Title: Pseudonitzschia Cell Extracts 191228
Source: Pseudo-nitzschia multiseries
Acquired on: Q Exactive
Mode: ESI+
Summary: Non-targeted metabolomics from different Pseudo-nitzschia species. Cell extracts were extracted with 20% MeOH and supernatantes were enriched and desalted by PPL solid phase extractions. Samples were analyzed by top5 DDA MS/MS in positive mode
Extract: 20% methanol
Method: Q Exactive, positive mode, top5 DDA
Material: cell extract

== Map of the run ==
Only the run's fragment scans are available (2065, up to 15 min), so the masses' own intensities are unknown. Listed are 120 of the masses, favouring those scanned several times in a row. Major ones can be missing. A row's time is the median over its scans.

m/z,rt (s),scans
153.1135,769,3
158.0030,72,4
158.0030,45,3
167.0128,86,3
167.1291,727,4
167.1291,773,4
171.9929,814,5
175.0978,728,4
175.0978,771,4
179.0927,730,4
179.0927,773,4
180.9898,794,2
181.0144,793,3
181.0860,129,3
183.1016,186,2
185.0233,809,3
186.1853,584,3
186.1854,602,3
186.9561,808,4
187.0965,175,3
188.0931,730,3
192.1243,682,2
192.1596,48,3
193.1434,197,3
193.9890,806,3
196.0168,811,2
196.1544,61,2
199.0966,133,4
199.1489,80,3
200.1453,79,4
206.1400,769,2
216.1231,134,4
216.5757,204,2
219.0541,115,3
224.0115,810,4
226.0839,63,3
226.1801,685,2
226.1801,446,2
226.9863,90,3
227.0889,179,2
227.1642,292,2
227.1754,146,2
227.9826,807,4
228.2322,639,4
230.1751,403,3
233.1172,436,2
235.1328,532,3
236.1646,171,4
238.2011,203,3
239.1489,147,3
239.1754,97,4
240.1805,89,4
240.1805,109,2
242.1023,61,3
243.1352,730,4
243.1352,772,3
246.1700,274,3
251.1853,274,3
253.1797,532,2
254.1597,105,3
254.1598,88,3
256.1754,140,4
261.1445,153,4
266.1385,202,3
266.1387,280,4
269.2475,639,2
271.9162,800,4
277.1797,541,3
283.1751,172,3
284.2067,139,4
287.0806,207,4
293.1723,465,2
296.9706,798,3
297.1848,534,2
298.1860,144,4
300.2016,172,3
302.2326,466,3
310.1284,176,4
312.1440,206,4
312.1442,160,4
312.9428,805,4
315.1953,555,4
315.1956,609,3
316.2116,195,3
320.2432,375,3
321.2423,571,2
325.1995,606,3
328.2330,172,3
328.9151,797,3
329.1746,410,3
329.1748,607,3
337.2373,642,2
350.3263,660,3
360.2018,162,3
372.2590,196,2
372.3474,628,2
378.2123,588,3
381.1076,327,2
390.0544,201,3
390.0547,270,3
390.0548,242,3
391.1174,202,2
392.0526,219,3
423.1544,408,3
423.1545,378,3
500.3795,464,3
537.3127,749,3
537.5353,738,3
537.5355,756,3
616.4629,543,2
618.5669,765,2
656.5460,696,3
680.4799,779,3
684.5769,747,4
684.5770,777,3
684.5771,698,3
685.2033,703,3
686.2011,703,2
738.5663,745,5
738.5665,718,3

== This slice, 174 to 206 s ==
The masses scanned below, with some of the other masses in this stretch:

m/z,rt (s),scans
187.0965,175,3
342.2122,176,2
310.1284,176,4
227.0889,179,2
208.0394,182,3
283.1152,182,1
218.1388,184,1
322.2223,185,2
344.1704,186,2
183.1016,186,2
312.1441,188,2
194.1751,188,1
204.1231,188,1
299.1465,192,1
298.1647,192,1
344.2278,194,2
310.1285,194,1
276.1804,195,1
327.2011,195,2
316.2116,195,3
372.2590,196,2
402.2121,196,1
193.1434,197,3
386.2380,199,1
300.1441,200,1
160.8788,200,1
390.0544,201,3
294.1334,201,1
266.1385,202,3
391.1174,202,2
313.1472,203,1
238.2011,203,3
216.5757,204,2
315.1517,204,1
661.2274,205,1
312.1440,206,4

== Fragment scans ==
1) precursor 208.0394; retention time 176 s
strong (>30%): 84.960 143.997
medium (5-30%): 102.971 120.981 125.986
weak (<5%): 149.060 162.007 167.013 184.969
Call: Likely calcium adduct ion: CaC7H10N3O2+.

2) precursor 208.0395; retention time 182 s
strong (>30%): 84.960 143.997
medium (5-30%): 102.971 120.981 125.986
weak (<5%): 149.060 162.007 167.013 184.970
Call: Likely calcium adduct ion: CaC7H10N3O2+.

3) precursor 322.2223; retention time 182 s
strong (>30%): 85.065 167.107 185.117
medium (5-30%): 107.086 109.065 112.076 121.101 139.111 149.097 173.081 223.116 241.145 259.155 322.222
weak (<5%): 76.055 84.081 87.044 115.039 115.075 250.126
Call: C15H32NO6+; most likely C15H28O6 as [M+NH4]+. No structure assigned.
Peaks: m/z 85.065 C5H9O+; m/z 107.086 C8H11+; m/z 109.065 C7H9O+; m/z 115.039 C5H7O3+; m/z 115.075 C6H11O2+; m/z 121.101 C9H13+; m/z 139.111 C9H15O+; m/z 149.097 C10H13O+; m/z 167.107 C10H15O2+; m/z 173.081 C8H13O4+; m/z 241.145 C13H21O4+; m/z 259.155 C13H23O5+; m/z 322.222 precursor

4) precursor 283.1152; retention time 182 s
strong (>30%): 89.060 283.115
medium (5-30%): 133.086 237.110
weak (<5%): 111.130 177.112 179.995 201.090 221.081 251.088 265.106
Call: Best ion formula, uncertain: C12H20NaO6+. A better scan would help confirm this.
Peaks: m/z 89.060 C4H9O2+; m/z 133.086 C6H13O3+; m/z 237.110 C11H18NaO4+; m/z 265.106 C12H18NaO5+; m/z 283.115 precursor

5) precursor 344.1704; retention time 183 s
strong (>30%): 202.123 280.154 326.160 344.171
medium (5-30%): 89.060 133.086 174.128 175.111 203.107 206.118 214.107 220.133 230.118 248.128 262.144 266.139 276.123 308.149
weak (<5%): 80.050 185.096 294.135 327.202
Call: Composition C16H26NO7+; not identified further.
Peaks: m/z 80.050 C5H6N+; m/z 89.060 C4H9O2+; m/z 133.086 C6H13O3+; m/z 174.128 C12H16N+; m/z 202.123 C13H16NO+; m/z 203.107 C13H15O2+; m/z 206.118 C12H16NO2+; m/z 214.107 C10H16NO4+; m/z 220.133 C13H18NO2+; m/z 230.118 C14H16NO2+; m/z 248.128 C14H18NO3+; m/z 262.144 C15H20NO3+; m/z 266.139 C14H20NO4+; m/z 276.123 C15H18NO4+; m/z 280.154 C15H22NO4+; m/z 294.135 C15H20NO5+; m/z 308.149 C16H22NO5+; m/z 326.160 C16H24NO6+; m/z 344.171 precursor

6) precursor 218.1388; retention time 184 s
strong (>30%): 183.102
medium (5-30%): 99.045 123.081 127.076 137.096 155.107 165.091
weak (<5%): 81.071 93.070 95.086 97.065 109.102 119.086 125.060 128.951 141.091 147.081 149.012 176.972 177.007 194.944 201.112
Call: Composition C10H20NO4+; not identified further.
Peaks: m/z 99.045 C5H7O2+; m/z 123.081 C8H11O+; m/z 127.076 C7H11O2+; m/z 137.096 C9H13O+; m/z 155.107 C9H15O2+; m/z 165.091 C10H13O2+; m/z 183.102 C10H15O3+

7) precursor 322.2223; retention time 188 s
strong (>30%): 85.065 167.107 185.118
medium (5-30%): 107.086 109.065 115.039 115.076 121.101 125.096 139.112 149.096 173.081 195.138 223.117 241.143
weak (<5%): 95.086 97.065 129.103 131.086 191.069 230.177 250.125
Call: C15H32NO6+; most likely C15H28O6 as [M+NH4]+. No structure assigned.
Peaks: m/z 85.065 C5H9O+; m/z 95.086 C7H11+; m/z 97.065 C6H9O+; m/z 107.086 C8H11+; m/z 109.065 C7H9O+; m/z 115.039 C5H7O3+; m/z 115.076 C6H11O2+; m/z 121.101 C9H13+; m/z 125.096 C8H13O+; m/z 131.086 C10H11+; m/z 139.112 C9H15O+; m/z 149.096 C10H13O+; m/z 167.107 C10H15O2+; m/z 173.081 C8H13O4+; m/z 195.138 C12H19O2+; m/z 230.177 C12H24NO3+; m/z 241.143 C13H21O4+

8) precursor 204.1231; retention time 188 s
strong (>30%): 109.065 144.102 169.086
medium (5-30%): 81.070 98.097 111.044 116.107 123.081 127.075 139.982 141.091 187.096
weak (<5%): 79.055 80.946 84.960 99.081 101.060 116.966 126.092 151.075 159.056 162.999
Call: Composition C9H18NO4+; not identified further.
Peaks: m/z 81.070 C6H9+; m/z 109.065 C7H9O+; m/z 111.044 C6H7O2+; m/z 123.081 C8H11O+; m/z 127.075 C7H11O2+; m/z 141.091 C8H13O2+; m/z 169.086 C9H13O3+; m/z 187.096 C9H15O4+

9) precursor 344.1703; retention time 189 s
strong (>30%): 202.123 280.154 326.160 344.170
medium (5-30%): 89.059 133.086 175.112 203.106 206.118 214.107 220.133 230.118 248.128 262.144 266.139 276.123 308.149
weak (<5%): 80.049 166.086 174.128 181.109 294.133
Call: C16H26NO7+; most likely C16H25NO7 as [M+H]+. No structure assigned.
Peaks: m/z 80.049 C5H6N+; m/z 89.059 C4H9O2+; m/z 133.086 C6H13O3+; m/z 166.086 C9H12NO2+; m/z 174.128 C12H16N+; m/z 175.112 C12H15O+; m/z 202.123 C13H16NO+; m/z 203.106 C13H15O2+; m/z 206.118 C12H16NO2+; m/z 220.133 C13H18NO2+; m/z 230.118 C14H16NO2+; m/z 248.128 C14H18NO3+; m/z 262.144 C15H20NO3+; m/z 266.139 C14H20NO4+; m/z 276.123 C15H18NO4+; m/z 280.154 C15H22NO4+; m/z 344.170 precursor

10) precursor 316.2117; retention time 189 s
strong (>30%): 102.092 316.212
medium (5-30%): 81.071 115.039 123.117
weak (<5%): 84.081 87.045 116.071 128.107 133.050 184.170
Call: C16H30NO5+; most likely C16H29NO5 as [M+H]+. No structure assigned.
Candidates for C16H29NO5 [M+H]+, with the chance of each: COC(=O)CCC(=O)OCCN1C(C)(C)CC(O)CC1(C)C, p=0.11; CC1(C)CC(OC(=O)CCCC(=O)O)CC(C)(C)N1CCO (in silico), p=0.03; COC(=O)CCC(=O)OC1CC(C)(C)N(CCO)C(C)(C)C1 (in silico), p=0.03; none of these, p=0.83
Peaks: m/z 81.071 C6H9+; m/z 84.081 C5H10N+; m/z 102.092 C5H12NO+; m/z 115.039 C5H7O3+; m/z 123.117 C9H15+; m/z 316.212 precursor

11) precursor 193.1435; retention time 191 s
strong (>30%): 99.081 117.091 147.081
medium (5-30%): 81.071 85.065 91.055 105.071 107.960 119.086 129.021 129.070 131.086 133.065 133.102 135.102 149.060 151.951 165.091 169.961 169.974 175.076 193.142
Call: C9H21O4+; most likely C9H20O4 as [M+H]+. No structure assigned.
Peaks: m/z 81.071 C6H9+; m/z 85.065 C5H9O+; m/z 91.055 C7H7+; m/z 99.081 C6H11O+; m/z 105.071 C8H9+; m/z 117.091 C6H13O2+; m/z 135.102 C6H15O3+; m/z 193.142 precursor

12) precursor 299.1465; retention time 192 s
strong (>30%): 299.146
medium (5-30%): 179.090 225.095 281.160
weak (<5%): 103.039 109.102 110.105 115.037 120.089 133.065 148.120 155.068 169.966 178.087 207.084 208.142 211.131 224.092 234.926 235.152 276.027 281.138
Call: Low-mass fragments fit 109.102 C8H13+, 103.039 C4H7O3+.

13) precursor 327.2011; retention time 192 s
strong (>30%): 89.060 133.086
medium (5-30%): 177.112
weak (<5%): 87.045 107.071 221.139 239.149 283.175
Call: Composition C14H31O8+; not identified further.
Peaks: m/z 89.060 C4H9O2+; m/z 133.086 C6H13O3+; m/z 177.112 C8H17O4+

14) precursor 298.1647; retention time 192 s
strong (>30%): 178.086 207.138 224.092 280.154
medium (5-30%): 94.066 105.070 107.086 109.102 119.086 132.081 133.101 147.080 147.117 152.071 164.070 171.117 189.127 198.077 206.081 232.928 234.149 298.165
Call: C15H24NO5+; most likely C15H23NO5 as [M+H]+. No structure assigned.
Peaks: m/z 94.066 C6H8N+; m/z 105.070 C8H9+; m/z 107.086 C8H11+; m/z 109.102 C8H13+; m/z 119.086 C9H11+; m/z 132.081 C9H10N+; m/z 133.101 C10H13+; m/z 147.080 C10H11O+; m/z 147.117 C11H15+; m/z 152.071 C8H10NO2+; m/z 164.070 C9H10NO2+; m/z 171.117 C13H15+; m/z 178.086 C10H12NO2+; m/z 189.127 C13H17O+; m/z 198.077 C9H12NO4+; m/z 207.138 C13H19O2+; m/z 224.092 C11H14NO4+; m/z 234.149 C14H20NO2+; m/z 280.154 C15H22NO4+; m/z 298.165 precursor

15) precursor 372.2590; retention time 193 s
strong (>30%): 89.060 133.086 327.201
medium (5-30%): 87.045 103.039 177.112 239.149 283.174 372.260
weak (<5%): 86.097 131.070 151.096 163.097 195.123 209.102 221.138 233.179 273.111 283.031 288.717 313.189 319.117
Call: C16H38NO8+; most likely C16H34O8 as [M+NH4]+. No structure assigned. Class: Organooxygen compounds.
Candidates for C16H34O8 [M+NH4]+, with the chance of each: CCOCCOCCOCCOCCOCCOCCOCCO, p=0.20; none of these, p=0.80
Peaks: m/z 87.045 C4H7O2+; m/z 89.060 C4H9O2+; m/z 103.039 C4H7O3+; m/z 133.086 C6H13O3+; m/z 177.112 C8H17O4+; m/z 239.149 C10H23O6+; m/z 327.201 C14H31O8+; m/z 372.260 precursor

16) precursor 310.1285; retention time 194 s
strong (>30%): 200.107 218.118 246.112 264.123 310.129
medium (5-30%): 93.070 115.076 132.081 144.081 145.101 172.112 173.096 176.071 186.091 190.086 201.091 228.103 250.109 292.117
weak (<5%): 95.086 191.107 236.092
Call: Composition C15H20NO6+; not identified further.
Peaks: m/z 93.070 C7H9+; m/z 95.086 C7H11+; m/z 115.076 C6H11O2+; m/z 132.081 C9H10N+; m/z 144.081 C10H10N+; m/z 145.101 C11H13+; m/z 172.112 C12H14N+; m/z 173.096 C12H13O+; m/z 176.071 C10H10NO2+; m/z 186.091 C12H12NO+; m/z 190.086 C11H12NO2+; m/z 191.107 C12H15O2+; m/z 200.107 C13H14NO+; m/z 201.091 C13H13O2+; m/z 218.118 C13H16NO2+; m/z 228.103 C14H14NO2+; m/z 236.092 C12H14NO4+; m/z 246.112 C14H16NO3+; m/z 250.109 C13H16NO4+; m/z 264.123 C14H18NO4+; m/z 310.129 precursor

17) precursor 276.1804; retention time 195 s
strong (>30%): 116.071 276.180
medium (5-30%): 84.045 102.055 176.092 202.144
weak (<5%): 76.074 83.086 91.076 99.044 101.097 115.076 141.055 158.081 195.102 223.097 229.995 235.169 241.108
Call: Best ion formula, uncertain: C13H26NO5+.
Peaks: m/z 83.086 C6H11+; m/z 84.045 C4H6NO+; m/z 102.055 C4H8NO2+; m/z 116.071 C5H10NO2+; m/z 176.092 C7H14NO4+; m/z 202.144 C10H20NO3+; m/z 276.180 precursor

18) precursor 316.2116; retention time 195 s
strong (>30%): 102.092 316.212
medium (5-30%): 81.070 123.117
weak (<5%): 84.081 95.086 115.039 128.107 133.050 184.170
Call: C16H30NO5+; most likely C16H29NO5 as [M+H]+. No structure assigned.
Candidates for C16H29NO5 [M+H]+, with the chance of each: COC(=O)CCC(=O)OCCN1C(C)(C)CC(O)CC1(C)C, p=0.11; CC1(C)CC(OC(=O)CCCC(=O)O)CC(C)(C)N1CCO (in silico), p=0.03; COC(=O)CCC(=O)OC1CC(C)(C)N(CCO)C(C)(C)C1 (in silico), p=0.03; none of these, p=0.83
Peaks: m/z 81.070 C6H9+; m/z 102.092 C5H12NO+; m/z 123.117 C9H15+; m/z 128.107 C7H14NO+; m/z 316.212 precursor

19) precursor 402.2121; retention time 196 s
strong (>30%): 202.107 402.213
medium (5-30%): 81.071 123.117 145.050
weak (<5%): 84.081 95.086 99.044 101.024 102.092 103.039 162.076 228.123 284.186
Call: Composition C19H32NO8+; not identified further. Class: Carboxylic acids and derivatives.
Peaks: m/z 81.071 C6H9+; m/z 123.117 C9H15+; m/z 145.050 C6H9O4+; m/z 162.076 C6H12NO4+; m/z 202.107 C9H16NO4+; m/z 402.213 precursor

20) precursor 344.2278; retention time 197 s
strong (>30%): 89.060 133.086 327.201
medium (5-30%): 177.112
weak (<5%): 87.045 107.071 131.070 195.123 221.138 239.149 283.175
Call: [M+NH4]+ of C14H30O8: heptaethylene glycol, OCCOCCOCCOCCOCCOCCOCCO. Class: Organooxygen compounds.
Candidates for C14H30O8 [M+NH4]+, with the chance of each: heptaethylene glycol, OCCOCCOCCOCCOCCOCCOCCO, p=0.96; none of these, p=0.04
Peaks: m/z 89.060 C4H9O2+; m/z 133.086 C6H13O3+; m/z 177.112 C8H17O4+

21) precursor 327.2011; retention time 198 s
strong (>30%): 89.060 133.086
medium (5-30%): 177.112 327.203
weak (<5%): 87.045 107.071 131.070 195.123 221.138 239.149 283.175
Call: Elutes with scan 20, and together they fit one molecule, C14H30O8, as [M+NH4]+ there and [M+H]+ here. So this ion is probably C14H31O8+.
Peaks: m/z 89.060 C4H9O2+; m/z 133.086 C6H13O3+; m/z 177.112 C8H17O4+; m/z 327.203 precursor

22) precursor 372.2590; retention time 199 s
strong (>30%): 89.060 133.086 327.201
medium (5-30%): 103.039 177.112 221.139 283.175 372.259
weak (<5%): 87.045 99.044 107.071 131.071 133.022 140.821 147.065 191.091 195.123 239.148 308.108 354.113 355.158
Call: C16H38NO8+; most likely C16H34O8 as [M+NH4]+. No structure assigned.
Candidates for C16H34O8 [M+NH4]+, with the chance of each: CCOCCOCCOCCOCCOCCOCCOCCO, p=0.20; none of these, p=0.80
Peaks: m/z 87.045 C4H7O2+; m/z 89.060 C4H9O2+; m/z 103.039 C4H7O3+; m/z 133.086 C6H13O3+; m/z 177.112 C8H17O4+; m/z 283.175 C12H27O7+; m/z 327.201 C14H31O8+; m/z 372.259 precursor

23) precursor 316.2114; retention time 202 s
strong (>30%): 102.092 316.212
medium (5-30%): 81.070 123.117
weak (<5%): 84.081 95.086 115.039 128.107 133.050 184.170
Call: C16H30NO5+; most likely C16H29NO5 as [M+H]+. No structure assigned. Class: Fatty Acyls.
Candidates for C16H29NO5 [M+H]+, with the chance of each: COC(=O)CCC(=O)OCCN1C(C)(C)CC(O)CC1(C)C, p=0.11; CC1(C)CC(OC(=O)CCCC(=O)O)CC(C)(C)N1CCO (in silico), p=0.03; COC(=O)CCC(=O)OC1CC(C)(C)N(CCO)C(C)(C)C1 (in silico), p=0.03; none of these, p=0.83
Peaks: m/z 81.070 C6H9+; m/z 102.092 C5H12NO+; m/z 123.117 C9H15+; m/z 316.212 precursor

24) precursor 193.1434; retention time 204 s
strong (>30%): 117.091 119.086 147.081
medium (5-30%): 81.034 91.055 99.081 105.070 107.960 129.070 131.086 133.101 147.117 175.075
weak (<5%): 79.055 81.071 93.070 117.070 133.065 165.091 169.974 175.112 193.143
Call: C9H21O4+; most likely C9H20O4 as [M+H]+. No structure assigned.

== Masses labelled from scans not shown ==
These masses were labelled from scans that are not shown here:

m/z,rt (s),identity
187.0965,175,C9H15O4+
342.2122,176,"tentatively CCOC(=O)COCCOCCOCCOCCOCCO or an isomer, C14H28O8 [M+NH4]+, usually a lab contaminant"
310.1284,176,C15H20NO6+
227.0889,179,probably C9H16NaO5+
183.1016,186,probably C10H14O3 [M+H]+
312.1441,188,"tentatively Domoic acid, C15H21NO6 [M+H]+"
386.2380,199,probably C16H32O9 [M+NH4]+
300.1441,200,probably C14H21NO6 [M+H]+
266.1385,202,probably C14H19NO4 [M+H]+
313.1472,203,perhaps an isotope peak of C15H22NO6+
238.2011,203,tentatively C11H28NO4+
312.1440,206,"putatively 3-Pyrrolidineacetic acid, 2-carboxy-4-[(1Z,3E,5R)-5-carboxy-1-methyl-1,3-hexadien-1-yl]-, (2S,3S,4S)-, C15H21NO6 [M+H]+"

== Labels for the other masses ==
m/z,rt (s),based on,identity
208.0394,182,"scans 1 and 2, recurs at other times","probably a calcium adduct ion (perhaps background, or a peak's tail)"
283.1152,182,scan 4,tentatively C12H20NaO6+
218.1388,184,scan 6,C10H20NO4+
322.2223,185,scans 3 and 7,probably C15H28O6 [M+NH4]+
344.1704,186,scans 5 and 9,probably C16H25NO7 [M+H]+
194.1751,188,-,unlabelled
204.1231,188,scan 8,C9H18NO4+
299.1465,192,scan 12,unlabelled
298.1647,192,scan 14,probably C15H23NO5 [M+H]+
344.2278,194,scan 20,"heptaethylene glycol, C14H30O8 [M+NH4]+, usually a lab contaminant"
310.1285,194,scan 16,C15H20NO6+
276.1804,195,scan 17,tentatively C13H26NO5+
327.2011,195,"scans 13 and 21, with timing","probably [M+H]+ of the molecule that gives 344.2278 (heptaethylene glycol), usually a lab contaminant"
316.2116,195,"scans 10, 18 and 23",probably C16H29NO5 [M+H]+
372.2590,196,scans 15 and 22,"probably C16H34O8 [M+NH4]+, in a PEG-type series, so probably a contaminant"
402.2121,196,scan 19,C19H32NO8+
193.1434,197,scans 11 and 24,probably C9H20O4 [M+H]+
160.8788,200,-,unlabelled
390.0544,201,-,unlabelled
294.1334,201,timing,probably [M+H-H2O]+ of the molecule that gives 312.1440 (C15H21NO6)
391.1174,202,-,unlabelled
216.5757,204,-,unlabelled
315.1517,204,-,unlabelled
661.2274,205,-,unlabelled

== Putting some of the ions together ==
- At 194 s, 2 masses probably come from one molecule, heptaethylene glycol (C14H30O8), usually a lab contaminant: 344.2278 [M+NH4]+ and 327.2011 [M+H]+.
- At 206 s, 2 masses probably come from one molecule, putatively 3-Pyrrolidineacetic acid, 2-carboxy-4-[(1Z,3E,5R)-5-carboxy-1-methyl-1,3-hexadien-1-yl]-, (2S,3S,4S)- (C15H21NO6): 312.1440 [M+H]+ and 294.1334 [M+H-H2O]+.